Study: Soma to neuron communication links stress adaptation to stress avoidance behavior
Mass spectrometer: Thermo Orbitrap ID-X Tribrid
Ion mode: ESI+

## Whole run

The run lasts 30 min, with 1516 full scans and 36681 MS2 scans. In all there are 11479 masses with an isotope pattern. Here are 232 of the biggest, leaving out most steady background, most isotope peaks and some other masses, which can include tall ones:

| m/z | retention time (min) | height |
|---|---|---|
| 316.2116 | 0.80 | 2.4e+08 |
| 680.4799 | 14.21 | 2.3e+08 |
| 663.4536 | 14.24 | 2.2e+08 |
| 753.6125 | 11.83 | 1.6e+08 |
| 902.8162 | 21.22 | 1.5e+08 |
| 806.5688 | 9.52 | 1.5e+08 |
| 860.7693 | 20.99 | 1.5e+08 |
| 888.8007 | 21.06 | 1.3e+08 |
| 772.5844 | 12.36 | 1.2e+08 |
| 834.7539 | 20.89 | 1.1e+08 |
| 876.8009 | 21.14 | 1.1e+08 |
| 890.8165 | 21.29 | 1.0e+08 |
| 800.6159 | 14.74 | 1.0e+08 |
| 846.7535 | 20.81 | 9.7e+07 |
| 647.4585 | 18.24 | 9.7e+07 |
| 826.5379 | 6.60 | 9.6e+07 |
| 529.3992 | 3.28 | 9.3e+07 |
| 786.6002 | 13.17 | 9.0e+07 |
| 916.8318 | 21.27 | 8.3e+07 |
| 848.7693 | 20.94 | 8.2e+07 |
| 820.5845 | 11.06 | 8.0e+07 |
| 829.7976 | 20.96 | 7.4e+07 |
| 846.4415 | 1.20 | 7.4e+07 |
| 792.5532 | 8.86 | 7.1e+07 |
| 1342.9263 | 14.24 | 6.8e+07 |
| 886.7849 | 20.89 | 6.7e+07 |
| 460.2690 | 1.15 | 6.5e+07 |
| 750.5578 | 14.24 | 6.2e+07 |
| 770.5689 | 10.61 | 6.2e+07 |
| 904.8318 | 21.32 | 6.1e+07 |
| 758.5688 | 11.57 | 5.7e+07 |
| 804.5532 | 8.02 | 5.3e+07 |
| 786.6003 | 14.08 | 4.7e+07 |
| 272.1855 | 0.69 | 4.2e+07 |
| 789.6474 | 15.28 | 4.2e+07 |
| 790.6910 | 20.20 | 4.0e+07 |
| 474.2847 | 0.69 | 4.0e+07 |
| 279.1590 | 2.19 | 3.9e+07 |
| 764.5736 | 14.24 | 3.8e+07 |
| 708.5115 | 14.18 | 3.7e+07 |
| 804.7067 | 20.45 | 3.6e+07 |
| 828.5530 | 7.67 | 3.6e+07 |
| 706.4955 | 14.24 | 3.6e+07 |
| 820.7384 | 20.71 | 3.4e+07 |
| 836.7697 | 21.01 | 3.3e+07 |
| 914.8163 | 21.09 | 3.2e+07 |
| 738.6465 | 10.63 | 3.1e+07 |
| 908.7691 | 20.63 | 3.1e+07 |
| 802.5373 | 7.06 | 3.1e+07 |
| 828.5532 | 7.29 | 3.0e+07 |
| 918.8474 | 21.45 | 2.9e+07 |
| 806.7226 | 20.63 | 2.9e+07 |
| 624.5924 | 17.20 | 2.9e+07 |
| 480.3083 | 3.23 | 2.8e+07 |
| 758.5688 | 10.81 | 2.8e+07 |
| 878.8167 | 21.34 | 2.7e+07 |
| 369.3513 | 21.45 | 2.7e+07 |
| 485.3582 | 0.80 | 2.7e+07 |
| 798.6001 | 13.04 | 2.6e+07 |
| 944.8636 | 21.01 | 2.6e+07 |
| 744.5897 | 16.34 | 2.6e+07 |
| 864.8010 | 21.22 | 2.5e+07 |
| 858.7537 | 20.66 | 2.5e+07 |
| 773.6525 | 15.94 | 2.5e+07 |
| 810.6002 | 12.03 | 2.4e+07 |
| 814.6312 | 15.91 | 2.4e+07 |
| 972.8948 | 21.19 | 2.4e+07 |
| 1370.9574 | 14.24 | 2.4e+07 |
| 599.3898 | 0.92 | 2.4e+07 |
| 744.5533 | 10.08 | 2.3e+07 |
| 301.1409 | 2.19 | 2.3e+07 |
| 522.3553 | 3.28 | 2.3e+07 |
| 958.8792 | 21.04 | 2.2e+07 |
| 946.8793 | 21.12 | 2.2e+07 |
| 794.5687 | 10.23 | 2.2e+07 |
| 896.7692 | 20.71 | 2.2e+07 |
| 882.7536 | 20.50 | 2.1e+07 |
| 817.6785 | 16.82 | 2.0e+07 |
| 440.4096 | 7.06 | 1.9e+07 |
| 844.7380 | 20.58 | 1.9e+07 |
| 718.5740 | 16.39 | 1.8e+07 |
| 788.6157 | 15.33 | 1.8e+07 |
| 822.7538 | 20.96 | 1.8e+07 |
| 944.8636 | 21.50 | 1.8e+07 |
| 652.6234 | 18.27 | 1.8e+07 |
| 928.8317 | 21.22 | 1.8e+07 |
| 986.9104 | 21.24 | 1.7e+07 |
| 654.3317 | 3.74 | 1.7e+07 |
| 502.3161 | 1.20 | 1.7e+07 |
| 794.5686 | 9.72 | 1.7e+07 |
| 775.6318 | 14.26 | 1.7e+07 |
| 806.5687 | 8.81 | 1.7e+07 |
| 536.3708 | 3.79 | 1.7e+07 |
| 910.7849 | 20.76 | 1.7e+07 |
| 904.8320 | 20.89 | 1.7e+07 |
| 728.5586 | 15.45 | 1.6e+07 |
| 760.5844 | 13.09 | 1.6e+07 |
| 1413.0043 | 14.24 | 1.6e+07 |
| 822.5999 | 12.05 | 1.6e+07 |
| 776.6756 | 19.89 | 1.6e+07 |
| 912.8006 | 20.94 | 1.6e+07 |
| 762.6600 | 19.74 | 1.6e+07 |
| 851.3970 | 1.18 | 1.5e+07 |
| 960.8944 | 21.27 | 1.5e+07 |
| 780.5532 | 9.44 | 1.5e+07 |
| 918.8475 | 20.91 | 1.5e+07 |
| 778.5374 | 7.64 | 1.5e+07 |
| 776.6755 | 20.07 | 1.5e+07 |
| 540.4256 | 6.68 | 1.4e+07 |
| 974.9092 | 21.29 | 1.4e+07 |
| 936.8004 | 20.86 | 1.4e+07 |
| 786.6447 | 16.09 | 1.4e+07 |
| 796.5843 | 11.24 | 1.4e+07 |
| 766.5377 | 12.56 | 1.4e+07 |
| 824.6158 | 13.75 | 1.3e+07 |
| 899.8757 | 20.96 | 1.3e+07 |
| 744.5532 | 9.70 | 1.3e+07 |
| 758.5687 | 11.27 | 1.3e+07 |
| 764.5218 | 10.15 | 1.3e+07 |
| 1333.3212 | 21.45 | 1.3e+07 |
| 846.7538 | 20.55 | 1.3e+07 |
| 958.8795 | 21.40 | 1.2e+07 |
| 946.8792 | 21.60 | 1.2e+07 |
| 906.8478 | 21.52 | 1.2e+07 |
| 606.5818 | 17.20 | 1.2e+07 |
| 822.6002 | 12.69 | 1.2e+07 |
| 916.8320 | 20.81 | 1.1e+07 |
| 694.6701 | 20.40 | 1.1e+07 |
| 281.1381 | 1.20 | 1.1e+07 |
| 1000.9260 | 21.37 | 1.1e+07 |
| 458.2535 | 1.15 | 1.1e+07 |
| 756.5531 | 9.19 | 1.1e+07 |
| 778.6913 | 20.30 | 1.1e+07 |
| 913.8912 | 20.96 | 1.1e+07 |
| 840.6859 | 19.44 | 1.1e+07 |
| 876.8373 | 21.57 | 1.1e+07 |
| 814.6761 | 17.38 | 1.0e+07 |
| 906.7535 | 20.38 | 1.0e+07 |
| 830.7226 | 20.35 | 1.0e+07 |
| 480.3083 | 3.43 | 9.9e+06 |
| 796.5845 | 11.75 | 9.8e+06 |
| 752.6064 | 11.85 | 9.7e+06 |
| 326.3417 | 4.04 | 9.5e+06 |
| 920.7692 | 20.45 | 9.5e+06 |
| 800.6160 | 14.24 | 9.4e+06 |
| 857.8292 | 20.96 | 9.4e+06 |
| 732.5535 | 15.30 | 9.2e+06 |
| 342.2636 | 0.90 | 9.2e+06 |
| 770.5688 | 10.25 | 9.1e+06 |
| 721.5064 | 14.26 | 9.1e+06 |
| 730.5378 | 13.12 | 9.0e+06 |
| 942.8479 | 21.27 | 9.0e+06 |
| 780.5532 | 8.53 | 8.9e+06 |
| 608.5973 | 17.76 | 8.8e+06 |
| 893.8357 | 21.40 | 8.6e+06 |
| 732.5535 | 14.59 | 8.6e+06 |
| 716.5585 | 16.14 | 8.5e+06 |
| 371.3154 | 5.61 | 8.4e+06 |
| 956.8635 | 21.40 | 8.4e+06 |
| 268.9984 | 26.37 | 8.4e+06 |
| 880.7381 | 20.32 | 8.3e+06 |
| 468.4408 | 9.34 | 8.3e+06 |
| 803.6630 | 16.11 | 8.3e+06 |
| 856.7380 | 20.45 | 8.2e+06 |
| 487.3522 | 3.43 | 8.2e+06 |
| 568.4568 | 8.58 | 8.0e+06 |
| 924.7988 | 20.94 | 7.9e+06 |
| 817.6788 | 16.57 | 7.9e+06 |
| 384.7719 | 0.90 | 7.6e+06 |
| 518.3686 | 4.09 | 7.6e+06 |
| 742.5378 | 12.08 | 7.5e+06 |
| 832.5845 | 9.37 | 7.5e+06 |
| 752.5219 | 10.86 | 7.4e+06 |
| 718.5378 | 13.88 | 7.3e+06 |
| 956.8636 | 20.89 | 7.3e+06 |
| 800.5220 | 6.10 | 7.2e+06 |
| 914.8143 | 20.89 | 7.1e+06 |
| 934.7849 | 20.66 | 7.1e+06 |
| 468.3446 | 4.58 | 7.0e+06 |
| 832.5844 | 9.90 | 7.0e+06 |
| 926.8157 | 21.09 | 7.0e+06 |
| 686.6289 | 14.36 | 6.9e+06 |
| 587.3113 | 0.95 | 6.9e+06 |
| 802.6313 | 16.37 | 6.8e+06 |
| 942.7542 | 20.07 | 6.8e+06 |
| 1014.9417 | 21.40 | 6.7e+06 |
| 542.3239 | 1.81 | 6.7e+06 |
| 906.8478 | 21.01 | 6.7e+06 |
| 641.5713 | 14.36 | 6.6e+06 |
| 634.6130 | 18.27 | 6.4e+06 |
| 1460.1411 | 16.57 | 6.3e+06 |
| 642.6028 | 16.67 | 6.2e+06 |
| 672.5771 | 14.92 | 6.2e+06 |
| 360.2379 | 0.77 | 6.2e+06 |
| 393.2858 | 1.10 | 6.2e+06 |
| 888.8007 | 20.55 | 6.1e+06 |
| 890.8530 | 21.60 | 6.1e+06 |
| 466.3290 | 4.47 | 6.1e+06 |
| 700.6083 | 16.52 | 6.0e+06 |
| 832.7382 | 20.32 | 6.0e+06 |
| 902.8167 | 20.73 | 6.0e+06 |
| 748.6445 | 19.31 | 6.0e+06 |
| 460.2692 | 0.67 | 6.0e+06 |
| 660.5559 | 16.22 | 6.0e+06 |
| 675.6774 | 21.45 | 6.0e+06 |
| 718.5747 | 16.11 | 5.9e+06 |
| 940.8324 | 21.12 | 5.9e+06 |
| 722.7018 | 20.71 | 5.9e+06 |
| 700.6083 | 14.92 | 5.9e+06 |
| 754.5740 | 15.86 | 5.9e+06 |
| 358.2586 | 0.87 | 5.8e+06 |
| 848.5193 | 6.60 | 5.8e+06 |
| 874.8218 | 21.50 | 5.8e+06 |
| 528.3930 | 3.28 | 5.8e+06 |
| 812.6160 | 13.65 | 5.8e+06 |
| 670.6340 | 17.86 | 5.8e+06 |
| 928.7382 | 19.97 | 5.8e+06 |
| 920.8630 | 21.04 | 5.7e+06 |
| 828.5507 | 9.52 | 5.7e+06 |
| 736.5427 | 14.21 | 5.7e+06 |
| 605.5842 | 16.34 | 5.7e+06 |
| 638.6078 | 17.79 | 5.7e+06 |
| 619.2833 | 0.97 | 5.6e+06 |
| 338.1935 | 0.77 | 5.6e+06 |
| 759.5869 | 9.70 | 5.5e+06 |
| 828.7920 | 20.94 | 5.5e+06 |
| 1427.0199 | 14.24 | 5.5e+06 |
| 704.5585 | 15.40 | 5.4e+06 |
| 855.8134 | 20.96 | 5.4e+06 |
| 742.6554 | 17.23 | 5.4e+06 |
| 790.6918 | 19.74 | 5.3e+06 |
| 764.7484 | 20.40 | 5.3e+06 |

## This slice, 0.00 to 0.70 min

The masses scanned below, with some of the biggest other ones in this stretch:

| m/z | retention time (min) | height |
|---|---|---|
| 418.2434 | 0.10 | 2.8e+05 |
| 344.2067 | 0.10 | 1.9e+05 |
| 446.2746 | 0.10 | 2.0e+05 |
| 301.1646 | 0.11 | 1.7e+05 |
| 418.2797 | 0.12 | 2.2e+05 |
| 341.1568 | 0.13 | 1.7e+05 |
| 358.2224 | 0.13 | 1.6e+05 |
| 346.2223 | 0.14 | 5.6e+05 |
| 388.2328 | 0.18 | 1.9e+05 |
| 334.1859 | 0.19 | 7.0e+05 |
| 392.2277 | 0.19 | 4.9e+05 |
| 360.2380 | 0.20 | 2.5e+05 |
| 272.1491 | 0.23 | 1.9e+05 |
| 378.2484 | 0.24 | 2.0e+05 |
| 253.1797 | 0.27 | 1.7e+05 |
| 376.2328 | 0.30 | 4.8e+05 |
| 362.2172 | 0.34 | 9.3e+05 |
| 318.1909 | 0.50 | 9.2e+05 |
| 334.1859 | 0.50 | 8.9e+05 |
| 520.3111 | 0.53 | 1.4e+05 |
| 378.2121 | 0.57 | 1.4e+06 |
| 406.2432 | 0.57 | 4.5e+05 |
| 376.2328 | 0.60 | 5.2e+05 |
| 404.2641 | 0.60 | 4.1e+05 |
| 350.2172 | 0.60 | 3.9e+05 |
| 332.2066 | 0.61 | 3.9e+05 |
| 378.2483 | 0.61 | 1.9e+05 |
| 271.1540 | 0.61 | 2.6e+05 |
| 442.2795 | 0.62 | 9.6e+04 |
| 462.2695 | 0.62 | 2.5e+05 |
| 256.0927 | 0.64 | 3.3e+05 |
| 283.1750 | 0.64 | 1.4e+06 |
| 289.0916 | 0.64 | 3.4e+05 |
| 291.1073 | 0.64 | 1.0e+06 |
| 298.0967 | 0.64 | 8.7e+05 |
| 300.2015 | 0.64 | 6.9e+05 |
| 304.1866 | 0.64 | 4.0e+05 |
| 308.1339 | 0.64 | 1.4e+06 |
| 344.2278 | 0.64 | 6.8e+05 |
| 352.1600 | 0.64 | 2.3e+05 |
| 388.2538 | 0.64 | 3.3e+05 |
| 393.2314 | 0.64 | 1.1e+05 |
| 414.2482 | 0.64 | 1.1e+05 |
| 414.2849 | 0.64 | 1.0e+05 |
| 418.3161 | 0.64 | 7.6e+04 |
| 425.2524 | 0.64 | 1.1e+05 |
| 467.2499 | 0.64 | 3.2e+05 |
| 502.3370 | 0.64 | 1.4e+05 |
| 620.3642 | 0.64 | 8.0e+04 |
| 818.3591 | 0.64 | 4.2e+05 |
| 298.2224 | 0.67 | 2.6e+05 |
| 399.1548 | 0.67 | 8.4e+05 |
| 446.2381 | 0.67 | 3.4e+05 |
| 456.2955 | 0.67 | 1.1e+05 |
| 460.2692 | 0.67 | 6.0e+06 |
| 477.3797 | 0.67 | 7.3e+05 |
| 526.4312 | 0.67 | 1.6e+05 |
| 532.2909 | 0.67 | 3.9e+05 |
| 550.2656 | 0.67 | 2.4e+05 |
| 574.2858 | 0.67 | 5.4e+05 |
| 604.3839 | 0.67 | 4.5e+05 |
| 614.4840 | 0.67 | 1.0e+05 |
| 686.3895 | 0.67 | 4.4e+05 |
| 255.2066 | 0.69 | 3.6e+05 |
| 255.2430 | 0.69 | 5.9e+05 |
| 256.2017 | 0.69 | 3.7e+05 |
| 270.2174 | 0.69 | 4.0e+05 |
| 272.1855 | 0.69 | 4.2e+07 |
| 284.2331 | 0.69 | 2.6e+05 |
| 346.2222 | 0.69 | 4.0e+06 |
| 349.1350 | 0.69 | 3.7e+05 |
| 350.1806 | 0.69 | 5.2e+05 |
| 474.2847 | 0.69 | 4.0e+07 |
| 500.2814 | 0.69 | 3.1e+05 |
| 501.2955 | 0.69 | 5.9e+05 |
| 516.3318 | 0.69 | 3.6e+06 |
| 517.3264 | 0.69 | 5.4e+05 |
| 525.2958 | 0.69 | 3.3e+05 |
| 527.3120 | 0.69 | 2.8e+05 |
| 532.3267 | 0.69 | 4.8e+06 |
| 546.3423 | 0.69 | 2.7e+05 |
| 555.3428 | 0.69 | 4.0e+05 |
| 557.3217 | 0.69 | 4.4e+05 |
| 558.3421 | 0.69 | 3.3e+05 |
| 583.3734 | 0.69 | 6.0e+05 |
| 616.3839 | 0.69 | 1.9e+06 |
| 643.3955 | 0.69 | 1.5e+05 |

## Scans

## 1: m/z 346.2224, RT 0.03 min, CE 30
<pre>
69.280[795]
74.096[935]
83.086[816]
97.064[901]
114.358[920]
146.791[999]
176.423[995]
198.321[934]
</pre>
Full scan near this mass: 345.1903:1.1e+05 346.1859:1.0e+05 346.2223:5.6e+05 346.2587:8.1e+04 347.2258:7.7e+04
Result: Ion formula probably C17H32NO6+. Much of the strong signal is not assigned to this ion.

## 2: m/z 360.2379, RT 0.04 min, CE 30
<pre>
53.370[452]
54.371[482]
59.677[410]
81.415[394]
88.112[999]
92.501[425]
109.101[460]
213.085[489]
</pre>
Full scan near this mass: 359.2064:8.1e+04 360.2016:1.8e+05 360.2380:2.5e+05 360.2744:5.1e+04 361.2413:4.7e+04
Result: Ion formula probably C18H34NO6+. Much of the strong signal is not assigned to this ion. The spectrum may be mixed.

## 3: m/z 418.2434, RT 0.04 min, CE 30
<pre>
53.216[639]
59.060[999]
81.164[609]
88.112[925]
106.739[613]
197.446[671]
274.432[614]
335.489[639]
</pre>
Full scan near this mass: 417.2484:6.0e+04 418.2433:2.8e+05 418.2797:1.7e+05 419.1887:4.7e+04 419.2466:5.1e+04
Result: Ion formula probably C20H36NO8+. This ion alone may not settle the call. Much of the strong signal is not assigned to this ion.

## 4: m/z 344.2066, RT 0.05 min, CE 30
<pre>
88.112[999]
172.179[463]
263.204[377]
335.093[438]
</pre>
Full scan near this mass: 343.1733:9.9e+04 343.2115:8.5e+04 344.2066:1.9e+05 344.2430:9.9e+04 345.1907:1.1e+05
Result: Ion formula probably C17H30NO6+. A better scan would help confirm this. Much of the strong signal is not assigned to this ion. The spectrum may be mixed.

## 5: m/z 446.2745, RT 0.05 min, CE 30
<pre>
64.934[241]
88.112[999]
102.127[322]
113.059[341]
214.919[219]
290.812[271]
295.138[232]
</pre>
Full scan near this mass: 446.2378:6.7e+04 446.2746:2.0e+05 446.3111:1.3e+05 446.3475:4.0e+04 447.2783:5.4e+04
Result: Ion formula probably C22H40NO8+. A better scan would help confirm this. Estimated probability 0.84. The spectrum may be mixed.
Peaks: 113.059 C6H9O2+; 295.138 C12H23O8+

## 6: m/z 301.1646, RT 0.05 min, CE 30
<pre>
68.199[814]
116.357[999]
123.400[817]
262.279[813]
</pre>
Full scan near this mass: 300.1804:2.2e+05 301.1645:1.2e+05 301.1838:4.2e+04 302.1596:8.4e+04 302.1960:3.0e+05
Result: Ion formula probably C15H25O6+. A better scan would help confirm this. Much of the strong signal is not assigned to this ion.

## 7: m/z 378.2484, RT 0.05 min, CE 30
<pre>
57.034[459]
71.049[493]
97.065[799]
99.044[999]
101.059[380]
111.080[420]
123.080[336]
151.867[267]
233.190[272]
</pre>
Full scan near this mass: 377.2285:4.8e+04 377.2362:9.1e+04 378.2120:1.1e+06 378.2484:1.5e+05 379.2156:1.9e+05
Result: Ion C18H36NO7+, likely [M+NH4]+ of C18H32O7; structure open. Estimated probability 0.71. The spectrum may be mixed.
Peaks: 57.034 C3H5O+; 71.049 C4H7O+; 97.065 C6H9O+; 99.044 C5H7O2+; 101.059 C5H9O2+; 111.080 C7H11O+; 123.080 C8H11O+; 233.190 C16H25O+

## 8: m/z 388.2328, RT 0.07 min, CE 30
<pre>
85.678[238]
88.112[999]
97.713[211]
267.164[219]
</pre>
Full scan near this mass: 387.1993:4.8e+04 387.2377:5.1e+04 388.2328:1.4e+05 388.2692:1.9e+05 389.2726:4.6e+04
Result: Ion formula probably C19H34NO7+. This ion alone may not settle the call. Estimated probability 0.71. The spectrum may be mixed.
Peaks: 88.112 C5H14N+

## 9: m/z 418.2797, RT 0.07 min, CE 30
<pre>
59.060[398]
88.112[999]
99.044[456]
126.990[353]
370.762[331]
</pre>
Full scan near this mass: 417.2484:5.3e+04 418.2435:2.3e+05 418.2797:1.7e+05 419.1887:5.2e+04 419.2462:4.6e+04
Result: Ion formula probably C21H40NO7+. A better scan would help confirm this. Estimated probability 0.73. The spectrum may be mixed.
Peaks: 88.112 C5H14N+; 99.044 C5H7O2+; 126.990 C4HNO4+•

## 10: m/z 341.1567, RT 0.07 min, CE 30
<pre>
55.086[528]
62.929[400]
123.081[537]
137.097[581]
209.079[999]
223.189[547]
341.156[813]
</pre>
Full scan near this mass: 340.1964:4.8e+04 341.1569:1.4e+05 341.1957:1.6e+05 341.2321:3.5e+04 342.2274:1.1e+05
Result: Ion formula probably C15H26NaO7+. A better scan would help confirm this. The spectrum may be mixed.

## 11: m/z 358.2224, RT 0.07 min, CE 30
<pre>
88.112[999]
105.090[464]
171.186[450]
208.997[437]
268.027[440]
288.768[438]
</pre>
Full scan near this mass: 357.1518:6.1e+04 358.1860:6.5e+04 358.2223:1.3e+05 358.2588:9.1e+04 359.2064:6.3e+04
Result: Ion formula probably C18H32NO6+. A better scan would help confirm this. Much of the strong signal is not assigned to this ion. The spectrum may be mixed.

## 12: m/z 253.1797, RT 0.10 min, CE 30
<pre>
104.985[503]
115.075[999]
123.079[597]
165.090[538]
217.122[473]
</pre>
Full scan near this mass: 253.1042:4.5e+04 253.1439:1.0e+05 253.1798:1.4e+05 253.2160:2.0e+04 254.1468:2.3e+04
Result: Ion formula C15H25O3+; adduct and structure open. Estimated probability 0.96.
Peaks: 115.075 C6H11O2+; 123.079 C8H11O+; 165.090 C10H13O2+ loss of C5H12O

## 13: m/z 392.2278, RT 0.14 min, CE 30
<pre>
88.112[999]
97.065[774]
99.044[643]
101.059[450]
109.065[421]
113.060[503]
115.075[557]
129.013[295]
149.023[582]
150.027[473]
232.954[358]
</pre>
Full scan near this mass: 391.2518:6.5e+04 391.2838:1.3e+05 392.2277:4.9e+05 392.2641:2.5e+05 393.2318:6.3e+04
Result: Ion formula probably C18H34NO8+. Estimated probability 0.80.
Peaks: 88.112 C5H14N+; 97.065 C6H9O+; 99.044 C5H7O2+; 101.059 C5H9O2+; 109.065 C7H9O+; 113.060 C6H9O2+; 115.075 C6H11O2+; 149.023 C8H5O3+

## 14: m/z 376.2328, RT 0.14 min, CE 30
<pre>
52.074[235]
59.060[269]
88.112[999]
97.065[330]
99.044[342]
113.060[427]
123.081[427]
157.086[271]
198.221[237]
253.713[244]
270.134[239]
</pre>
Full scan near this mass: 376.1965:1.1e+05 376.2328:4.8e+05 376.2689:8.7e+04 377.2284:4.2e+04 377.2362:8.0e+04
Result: Ion formula probably C18H34NO7+. Estimated probability 0.67.
Peaks: 88.112 C5H14N+; 97.065 C6H9O+; 99.044 C5H7O2+; 113.060 C6H9O2+; 123.081 C8H11O+; 157.086 C8H13O3+; 198.221 C13H28N+

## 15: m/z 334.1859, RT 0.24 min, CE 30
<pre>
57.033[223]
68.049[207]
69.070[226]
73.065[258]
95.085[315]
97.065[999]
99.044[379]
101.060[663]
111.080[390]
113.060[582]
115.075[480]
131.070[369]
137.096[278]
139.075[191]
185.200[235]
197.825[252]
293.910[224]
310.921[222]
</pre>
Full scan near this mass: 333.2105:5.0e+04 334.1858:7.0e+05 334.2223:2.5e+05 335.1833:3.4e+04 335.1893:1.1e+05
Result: Ion formula probably C15H28NO7+. Estimated probability 0.69.
Peaks: 57.033 C3H5O+; 68.049 C4H6N+; 69.070 C5H9+; 73.065 C4H9O+; 95.085 C7H11+; 97.065 C6H9O+; 99.044 C5H7O2+; 101.060 C5H9O2+; 111.080 C7H11O+; 113.060 C6H9O2+; 115.075 C6H11O2+; 131.070 C6H11O3+; 137.096 C9H13O+; 139.075 C8H11O2+

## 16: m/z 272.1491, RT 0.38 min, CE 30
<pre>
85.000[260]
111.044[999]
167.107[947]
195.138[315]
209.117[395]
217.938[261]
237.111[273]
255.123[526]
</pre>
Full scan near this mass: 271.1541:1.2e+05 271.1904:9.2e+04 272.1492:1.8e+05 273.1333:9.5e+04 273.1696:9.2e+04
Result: Ion formula probably C13H22NO5+. Estimated probability 0.83.
Peaks: 111.044 C6H7O2+; 167.107 C10H15O2+; 195.138 C12H19O2+ loss of CH3NO3; 209.117 C12H17O3+ loss of CH5NO2; 237.111 C13H17O4+ loss of H2O + NH3; 255.123 C13H19O5+ loss of NH3

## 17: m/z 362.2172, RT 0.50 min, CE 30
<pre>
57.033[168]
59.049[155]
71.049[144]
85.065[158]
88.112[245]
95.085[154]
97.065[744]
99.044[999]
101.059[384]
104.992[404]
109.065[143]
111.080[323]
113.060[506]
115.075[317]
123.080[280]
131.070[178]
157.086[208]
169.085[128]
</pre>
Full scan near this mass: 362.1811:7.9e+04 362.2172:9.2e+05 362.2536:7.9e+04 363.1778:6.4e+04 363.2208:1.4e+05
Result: Ion formula probably C17H32NO7+. Estimated probability 0.59.
Peaks: 57.033 C3H5O+; 59.049 C3H7O+; 71.049 C4H7O+; 85.065 C5H9O+; 95.085 C7H11+; 97.065 C6H9O+; 99.044 C5H7O2+; 101.059 C5H9O2+; 109.065 C7H9O+; 111.080 C7H11O+; 113.060 C6H9O2+; 115.075 C6H11O2+; 123.080 C8H11O+; 131.070 C6H11O3+; 157.086 C8H13O3+; 169.085 C9H13O3+

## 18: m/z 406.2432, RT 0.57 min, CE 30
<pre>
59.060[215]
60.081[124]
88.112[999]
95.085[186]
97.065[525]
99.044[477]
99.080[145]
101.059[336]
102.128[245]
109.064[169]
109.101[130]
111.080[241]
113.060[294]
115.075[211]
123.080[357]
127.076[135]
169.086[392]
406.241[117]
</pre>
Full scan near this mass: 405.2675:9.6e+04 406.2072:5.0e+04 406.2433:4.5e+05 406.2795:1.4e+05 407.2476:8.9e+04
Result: Ion formula probably C19H36NO8+. Estimated probability 0.76.
Peaks: 95.085 C7H11+; 97.065 C6H9O+; 99.044 C5H7O2+; 99.080 C6H11O+; 101.059 C5H9O2+; 109.064 C7H9O+; 109.101 C8H13+; 111.080 C7H11O+; 113.060 C6H9O2+; 115.075 C6H11O2+; 123.080 C8H11O+; 127.076 C7H11O2+; 169.086 C9H13O3+; 406.241 precursor

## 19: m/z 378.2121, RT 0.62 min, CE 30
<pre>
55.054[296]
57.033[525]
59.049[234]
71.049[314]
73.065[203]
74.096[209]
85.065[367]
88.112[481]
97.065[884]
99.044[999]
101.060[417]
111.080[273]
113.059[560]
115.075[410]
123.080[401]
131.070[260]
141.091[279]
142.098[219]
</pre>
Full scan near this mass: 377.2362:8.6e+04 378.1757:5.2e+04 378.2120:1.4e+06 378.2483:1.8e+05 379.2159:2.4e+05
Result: Ion formula C17H32NO8+; adduct and structure open. Estimated probability 0.91.
Peaks: 55.054 C4H7+; 57.033 C3H5O+; 59.049 C3H7O+; 71.049 C4H7O+; 73.065 C4H9O+; 85.065 C5H9O+; 97.065 C6H9O+; 99.044 C5H7O2+; 101.060 C5H9O2+; 111.080 C7H11O+; 113.059 C6H9O2+; 115.075 C6H11O2+; 123.080 C8H11O+; 131.070 C6H11O3+; 141.091 C8H13O2+

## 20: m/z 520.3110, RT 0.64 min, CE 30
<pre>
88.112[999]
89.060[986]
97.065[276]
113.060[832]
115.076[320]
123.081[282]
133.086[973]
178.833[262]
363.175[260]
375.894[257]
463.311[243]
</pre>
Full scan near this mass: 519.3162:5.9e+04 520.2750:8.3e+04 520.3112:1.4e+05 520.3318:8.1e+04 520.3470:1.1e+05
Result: Candidate ion formulas, none certain: C25H46NO10+ 0.66. If C25H46NO10+: assigned product ions: 133.086 C6H13O3+, 123.081 C8H11O+, 115.076 C6H11O2+, 113.060 C6H9O2+, 97.065 C6H9O+, 89.060 C4H9O2+. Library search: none. The spectrum may be mixed.

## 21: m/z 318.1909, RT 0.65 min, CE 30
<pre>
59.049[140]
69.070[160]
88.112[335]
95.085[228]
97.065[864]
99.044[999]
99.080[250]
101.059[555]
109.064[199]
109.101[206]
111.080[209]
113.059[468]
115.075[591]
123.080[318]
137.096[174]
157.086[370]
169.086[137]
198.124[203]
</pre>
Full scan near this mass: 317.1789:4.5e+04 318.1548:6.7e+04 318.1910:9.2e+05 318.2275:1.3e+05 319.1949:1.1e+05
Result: Ion formula C15H28NO6+; adduct and structure open. Estimated probability 0.94.
Peaks: 59.049 C3H7O+; 69.070 C5H9+; 95.085 C7H11+; 97.065 C6H9O+; 99.044 C5H7O2+; 99.080 C6H11O+; 101.059 C5H9O2+; 109.064 C7H9O+; 109.101 C8H13+; 111.080 C7H11O+; 113.059 C6H9O2+; 115.075 C6H11O2+; 123.080 C8H11O+; 137.096 C9H13O+; 157.086 C8H13O3+; 169.086 C9H13O3+

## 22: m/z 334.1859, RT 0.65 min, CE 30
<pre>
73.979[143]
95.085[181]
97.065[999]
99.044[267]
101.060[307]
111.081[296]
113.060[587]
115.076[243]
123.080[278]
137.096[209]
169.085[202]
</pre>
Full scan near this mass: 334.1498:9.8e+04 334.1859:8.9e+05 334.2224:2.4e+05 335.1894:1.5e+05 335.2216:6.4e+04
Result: Ion formula C15H28NO7+; adduct and structure open. Estimated probability 0.97.
Peaks: 95.085 C7H11+; 97.065 C6H9O+; 99.044 C5H7O2+; 101.060 C5H9O2+; 111.081 C7H11O+; 113.060 C6H9O2+; 115.076 C6H11O2+; 123.080 C8H11O+; 137.096 C9H13O+; 169.085 C9H13O3+

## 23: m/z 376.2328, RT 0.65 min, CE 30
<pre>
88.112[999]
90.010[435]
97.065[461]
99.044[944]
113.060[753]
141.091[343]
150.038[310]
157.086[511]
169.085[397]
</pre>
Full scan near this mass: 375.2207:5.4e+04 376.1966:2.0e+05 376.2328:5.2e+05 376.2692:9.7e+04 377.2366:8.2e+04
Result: Ion formula probably C18H34NO7+. A better scan would help confirm this. Estimated probability 0.80.
Peaks: 88.112 C5H14N+; 97.065 C6H9O+; 99.044 C5H7O2+; 113.060 C6H9O2+; 141.091 C8H13O2+; 157.086 C8H13O3+; 169.085 C9H13O3+

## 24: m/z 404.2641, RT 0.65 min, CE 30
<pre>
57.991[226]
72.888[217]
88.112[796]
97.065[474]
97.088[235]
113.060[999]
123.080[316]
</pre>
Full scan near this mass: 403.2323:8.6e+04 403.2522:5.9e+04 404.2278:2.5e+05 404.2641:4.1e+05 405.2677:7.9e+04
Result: Ion formula probably C20H38NO7+. A better scan would help confirm this. Estimated probability 0.84. The spectrum may be mixed.
Peaks: 57.991 CNO2+; 88.112 C5H14N+; 97.065 C6H9O+; 113.060 C6H9O2+; 123.080 C8H11O+

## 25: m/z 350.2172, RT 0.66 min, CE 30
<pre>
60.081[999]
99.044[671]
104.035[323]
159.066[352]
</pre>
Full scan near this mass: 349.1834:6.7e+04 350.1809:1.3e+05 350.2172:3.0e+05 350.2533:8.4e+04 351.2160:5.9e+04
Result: Ion formula C16H32NO7+; adduct and structure open. A better scan would help confirm this. Estimated probability 0.98. The spectrum may be mixed.
Peaks: 99.044 C5H7O2+

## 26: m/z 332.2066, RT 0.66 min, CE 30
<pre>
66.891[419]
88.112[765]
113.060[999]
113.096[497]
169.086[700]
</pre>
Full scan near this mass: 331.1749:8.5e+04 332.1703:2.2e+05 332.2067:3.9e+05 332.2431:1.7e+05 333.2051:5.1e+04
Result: Ion formula probably C16H30NO6+. A better scan would help confirm this. Estimated probability 0.88. The spectrum may be mixed.
Peaks: 88.112 C5H14N+; 113.060 C6H9O2+; 113.096 C7H13O+; 169.086 C9H13O3+

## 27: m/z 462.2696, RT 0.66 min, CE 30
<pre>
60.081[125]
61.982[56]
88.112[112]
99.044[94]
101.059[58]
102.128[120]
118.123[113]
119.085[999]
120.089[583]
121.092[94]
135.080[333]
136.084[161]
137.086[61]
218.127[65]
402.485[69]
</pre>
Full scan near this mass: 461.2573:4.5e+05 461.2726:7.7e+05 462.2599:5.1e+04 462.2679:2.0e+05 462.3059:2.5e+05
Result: Small ions: 135.080 C9H11O+, 119.085 C9H11+, 118.123 C6H16NO+, 102.128 C6H16N+, 101.059 C5H9O2+, 99.044 C5H7O2+, 88.112 C5H14N+, 60.081 C3H10N+. No formula scored well. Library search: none. The spectrum may be mixed.

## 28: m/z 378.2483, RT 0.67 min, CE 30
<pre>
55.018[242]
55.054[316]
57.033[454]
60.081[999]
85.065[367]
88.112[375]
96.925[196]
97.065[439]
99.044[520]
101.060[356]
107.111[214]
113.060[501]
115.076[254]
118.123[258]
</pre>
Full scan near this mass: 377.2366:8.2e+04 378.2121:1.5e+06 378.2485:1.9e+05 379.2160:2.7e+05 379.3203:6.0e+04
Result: Ion formula C18H36NO7+; adduct and structure open. A better scan would help confirm this. Estimated probability 0.96. The spectrum may be mixed.
Peaks: 55.018 C3H3O+; 55.054 C4H7+; 57.033 C3H5O+; 85.065 C5H9O+; 97.065 C6H9O+; 99.044 C5H7O2+; 101.060 C5H9O2+; 113.060 C6H9O2+; 115.076 C6H11O2+

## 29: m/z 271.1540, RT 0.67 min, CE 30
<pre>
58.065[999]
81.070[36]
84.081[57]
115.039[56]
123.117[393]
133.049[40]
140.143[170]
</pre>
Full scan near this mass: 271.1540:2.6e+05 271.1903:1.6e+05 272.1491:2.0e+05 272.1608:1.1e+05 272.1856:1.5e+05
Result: Ion formula probably C14H23O5+. This ion alone may not settle the call. Much of the strong signal is not assigned to this ion. The spectrum may be mixed.

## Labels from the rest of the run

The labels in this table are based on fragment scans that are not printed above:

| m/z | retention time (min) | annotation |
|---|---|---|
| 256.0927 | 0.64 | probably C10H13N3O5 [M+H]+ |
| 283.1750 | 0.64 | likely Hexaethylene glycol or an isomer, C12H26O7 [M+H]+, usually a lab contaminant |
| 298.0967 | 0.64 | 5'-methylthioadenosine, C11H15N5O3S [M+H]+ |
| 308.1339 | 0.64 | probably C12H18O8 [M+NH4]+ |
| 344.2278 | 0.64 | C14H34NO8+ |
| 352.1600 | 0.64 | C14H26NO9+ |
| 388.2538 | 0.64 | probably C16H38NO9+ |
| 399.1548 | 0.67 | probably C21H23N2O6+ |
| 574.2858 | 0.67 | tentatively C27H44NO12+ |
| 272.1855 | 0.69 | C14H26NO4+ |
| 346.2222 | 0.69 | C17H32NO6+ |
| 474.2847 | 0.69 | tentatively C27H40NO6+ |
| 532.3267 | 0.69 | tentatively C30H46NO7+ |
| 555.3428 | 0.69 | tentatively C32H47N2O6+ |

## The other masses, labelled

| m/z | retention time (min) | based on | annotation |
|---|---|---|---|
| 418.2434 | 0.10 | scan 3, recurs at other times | tentatively C20H36NO8+ (the spectrum may be mixed) (perhaps background, or a peak's tail) |
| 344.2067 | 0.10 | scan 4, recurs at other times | tentatively C17H30NO6+ (the spectrum may be mixed) (perhaps background, or a peak's tail) |
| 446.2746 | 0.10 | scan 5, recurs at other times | tentatively C22H40NO8+ (the spectrum may be mixed) (perhaps background, or a peak's tail) |
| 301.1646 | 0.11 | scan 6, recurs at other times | tentatively C15H25O6+ (the spectrum may be mixed) (perhaps background, or a peak's tail) |
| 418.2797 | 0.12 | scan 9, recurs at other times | tentatively C21H40NO7+ (the spectrum may be mixed) (perhaps background, or a peak's tail) |
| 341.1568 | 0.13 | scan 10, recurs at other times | tentatively C15H26NaO7+ (the spectrum may be mixed) (perhaps background, or a peak's tail) |
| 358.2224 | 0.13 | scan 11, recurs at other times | tentatively C18H32NO6+ (the spectrum may be mixed) (perhaps background, or a peak's tail) |
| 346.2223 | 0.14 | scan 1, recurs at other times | tentatively C17H32NO6+ (the spectrum may be mixed) (perhaps background, or a peak's tail) |
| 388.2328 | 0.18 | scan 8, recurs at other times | tentatively C19H34NO7+ (the spectrum may be mixed) (perhaps background, or a peak's tail) |
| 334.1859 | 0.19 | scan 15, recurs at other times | tentatively C15H28NO7+ (perhaps background, or a peak's tail) |
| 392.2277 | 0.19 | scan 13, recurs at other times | tentatively C18H34NO8+ (perhaps background, or a peak's tail) |
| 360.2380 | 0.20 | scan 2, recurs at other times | tentatively C18H34NO6+ (the spectrum may be mixed) (perhaps background, or a peak's tail) |
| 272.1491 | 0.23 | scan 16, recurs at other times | tentatively C13H22NO5+ (perhaps background, or a peak's tail) |
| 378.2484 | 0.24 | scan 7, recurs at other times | probably C18H32O7 [M+NH4]+ (the spectrum may be mixed) (perhaps background, or a peak's tail) |
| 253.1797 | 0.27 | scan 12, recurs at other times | C15H25O3+ (perhaps background, or a peak's tail) |
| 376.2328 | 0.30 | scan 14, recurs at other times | tentatively C18H34NO7+ (perhaps background, or a peak's tail) |
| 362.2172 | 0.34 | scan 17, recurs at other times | tentatively C17H32NO7+ (perhaps background, or a peak's tail) |
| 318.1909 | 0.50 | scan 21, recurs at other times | C15H28NO6+ (perhaps background, or a peak's tail) |
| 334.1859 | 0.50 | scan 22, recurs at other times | C15H28NO7+ (perhaps background, or a peak's tail) |
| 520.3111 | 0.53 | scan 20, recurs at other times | unlabelled (perhaps background, or a peak's tail) |
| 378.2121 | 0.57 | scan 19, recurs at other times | C17H32NO8+ (perhaps background, or a peak's tail) |
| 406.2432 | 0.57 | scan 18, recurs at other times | tentatively C19H36NO8+ (perhaps background, or a peak's tail) |
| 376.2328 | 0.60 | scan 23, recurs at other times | tentatively C18H34NO7+ (perhaps background, or a peak's tail) |
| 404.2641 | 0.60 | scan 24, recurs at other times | tentatively C20H38NO7+ (the spectrum may be mixed) (perhaps background, or a peak's tail) |
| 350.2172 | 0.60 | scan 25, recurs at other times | probably C16H32NO7+ (the spectrum may be mixed) (perhaps background, or a peak's tail) |
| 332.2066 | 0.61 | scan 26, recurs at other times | tentatively C16H30NO6+ (the spectrum may be mixed) (perhaps background, or a peak's tail) |
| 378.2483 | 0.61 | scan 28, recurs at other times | probably C18H36NO7+ (the spectrum may be mixed) (perhaps background, or a peak's tail) |
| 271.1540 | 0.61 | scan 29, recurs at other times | tentatively C14H23O5+ (the spectrum may be mixed) (perhaps background, or a peak's tail) |
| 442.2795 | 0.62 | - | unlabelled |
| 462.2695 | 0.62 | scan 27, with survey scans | probably an isotope peak of 460.2692 |
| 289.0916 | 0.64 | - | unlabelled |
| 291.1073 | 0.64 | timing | probably [M+H]+ of the molecule that gives 308.1339 (C12H18O8) |
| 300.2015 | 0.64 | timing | probably [M+NH4]+ of the molecule that gives 283.1750 (likely Hexaethylene glycol or an isomer), usually a lab contaminant |
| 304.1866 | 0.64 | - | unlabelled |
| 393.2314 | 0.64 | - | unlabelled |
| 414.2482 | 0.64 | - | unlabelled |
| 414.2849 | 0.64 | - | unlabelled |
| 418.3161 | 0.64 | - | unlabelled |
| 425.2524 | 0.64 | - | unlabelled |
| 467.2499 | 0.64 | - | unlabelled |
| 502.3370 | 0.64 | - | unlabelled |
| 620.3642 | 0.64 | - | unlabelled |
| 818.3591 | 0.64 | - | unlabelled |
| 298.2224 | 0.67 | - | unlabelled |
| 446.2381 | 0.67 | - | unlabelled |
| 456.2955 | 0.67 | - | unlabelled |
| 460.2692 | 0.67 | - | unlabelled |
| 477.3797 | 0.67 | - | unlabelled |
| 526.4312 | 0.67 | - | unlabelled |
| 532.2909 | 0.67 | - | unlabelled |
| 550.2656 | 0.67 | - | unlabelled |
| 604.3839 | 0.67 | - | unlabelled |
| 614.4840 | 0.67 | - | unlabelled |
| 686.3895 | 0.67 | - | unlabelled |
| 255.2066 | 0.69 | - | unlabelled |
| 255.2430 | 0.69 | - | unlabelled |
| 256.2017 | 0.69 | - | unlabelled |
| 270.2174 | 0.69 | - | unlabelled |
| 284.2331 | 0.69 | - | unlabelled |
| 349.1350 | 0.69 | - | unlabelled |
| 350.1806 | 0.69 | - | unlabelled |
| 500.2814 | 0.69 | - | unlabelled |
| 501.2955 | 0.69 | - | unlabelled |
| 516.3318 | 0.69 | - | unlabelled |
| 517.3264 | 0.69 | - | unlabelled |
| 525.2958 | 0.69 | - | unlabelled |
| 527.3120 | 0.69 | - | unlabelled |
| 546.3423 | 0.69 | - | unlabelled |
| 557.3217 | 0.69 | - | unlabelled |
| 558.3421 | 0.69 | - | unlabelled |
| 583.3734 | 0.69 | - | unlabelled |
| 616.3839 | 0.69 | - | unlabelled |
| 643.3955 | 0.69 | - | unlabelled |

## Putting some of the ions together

- At 0.64 min, 2 masses probably come from one molecule, likely Hexaethylene glycol or an isomer (C12H26O7), usually a lab contaminant: 283.1750 [M+H]+ and 300.2015 [M+NH4]+.
- At 0.64 min, 2 masses probably come from one molecule, C12H18O8: 308.1339 [M+NH4]+ and 291.1073 [M+H]+.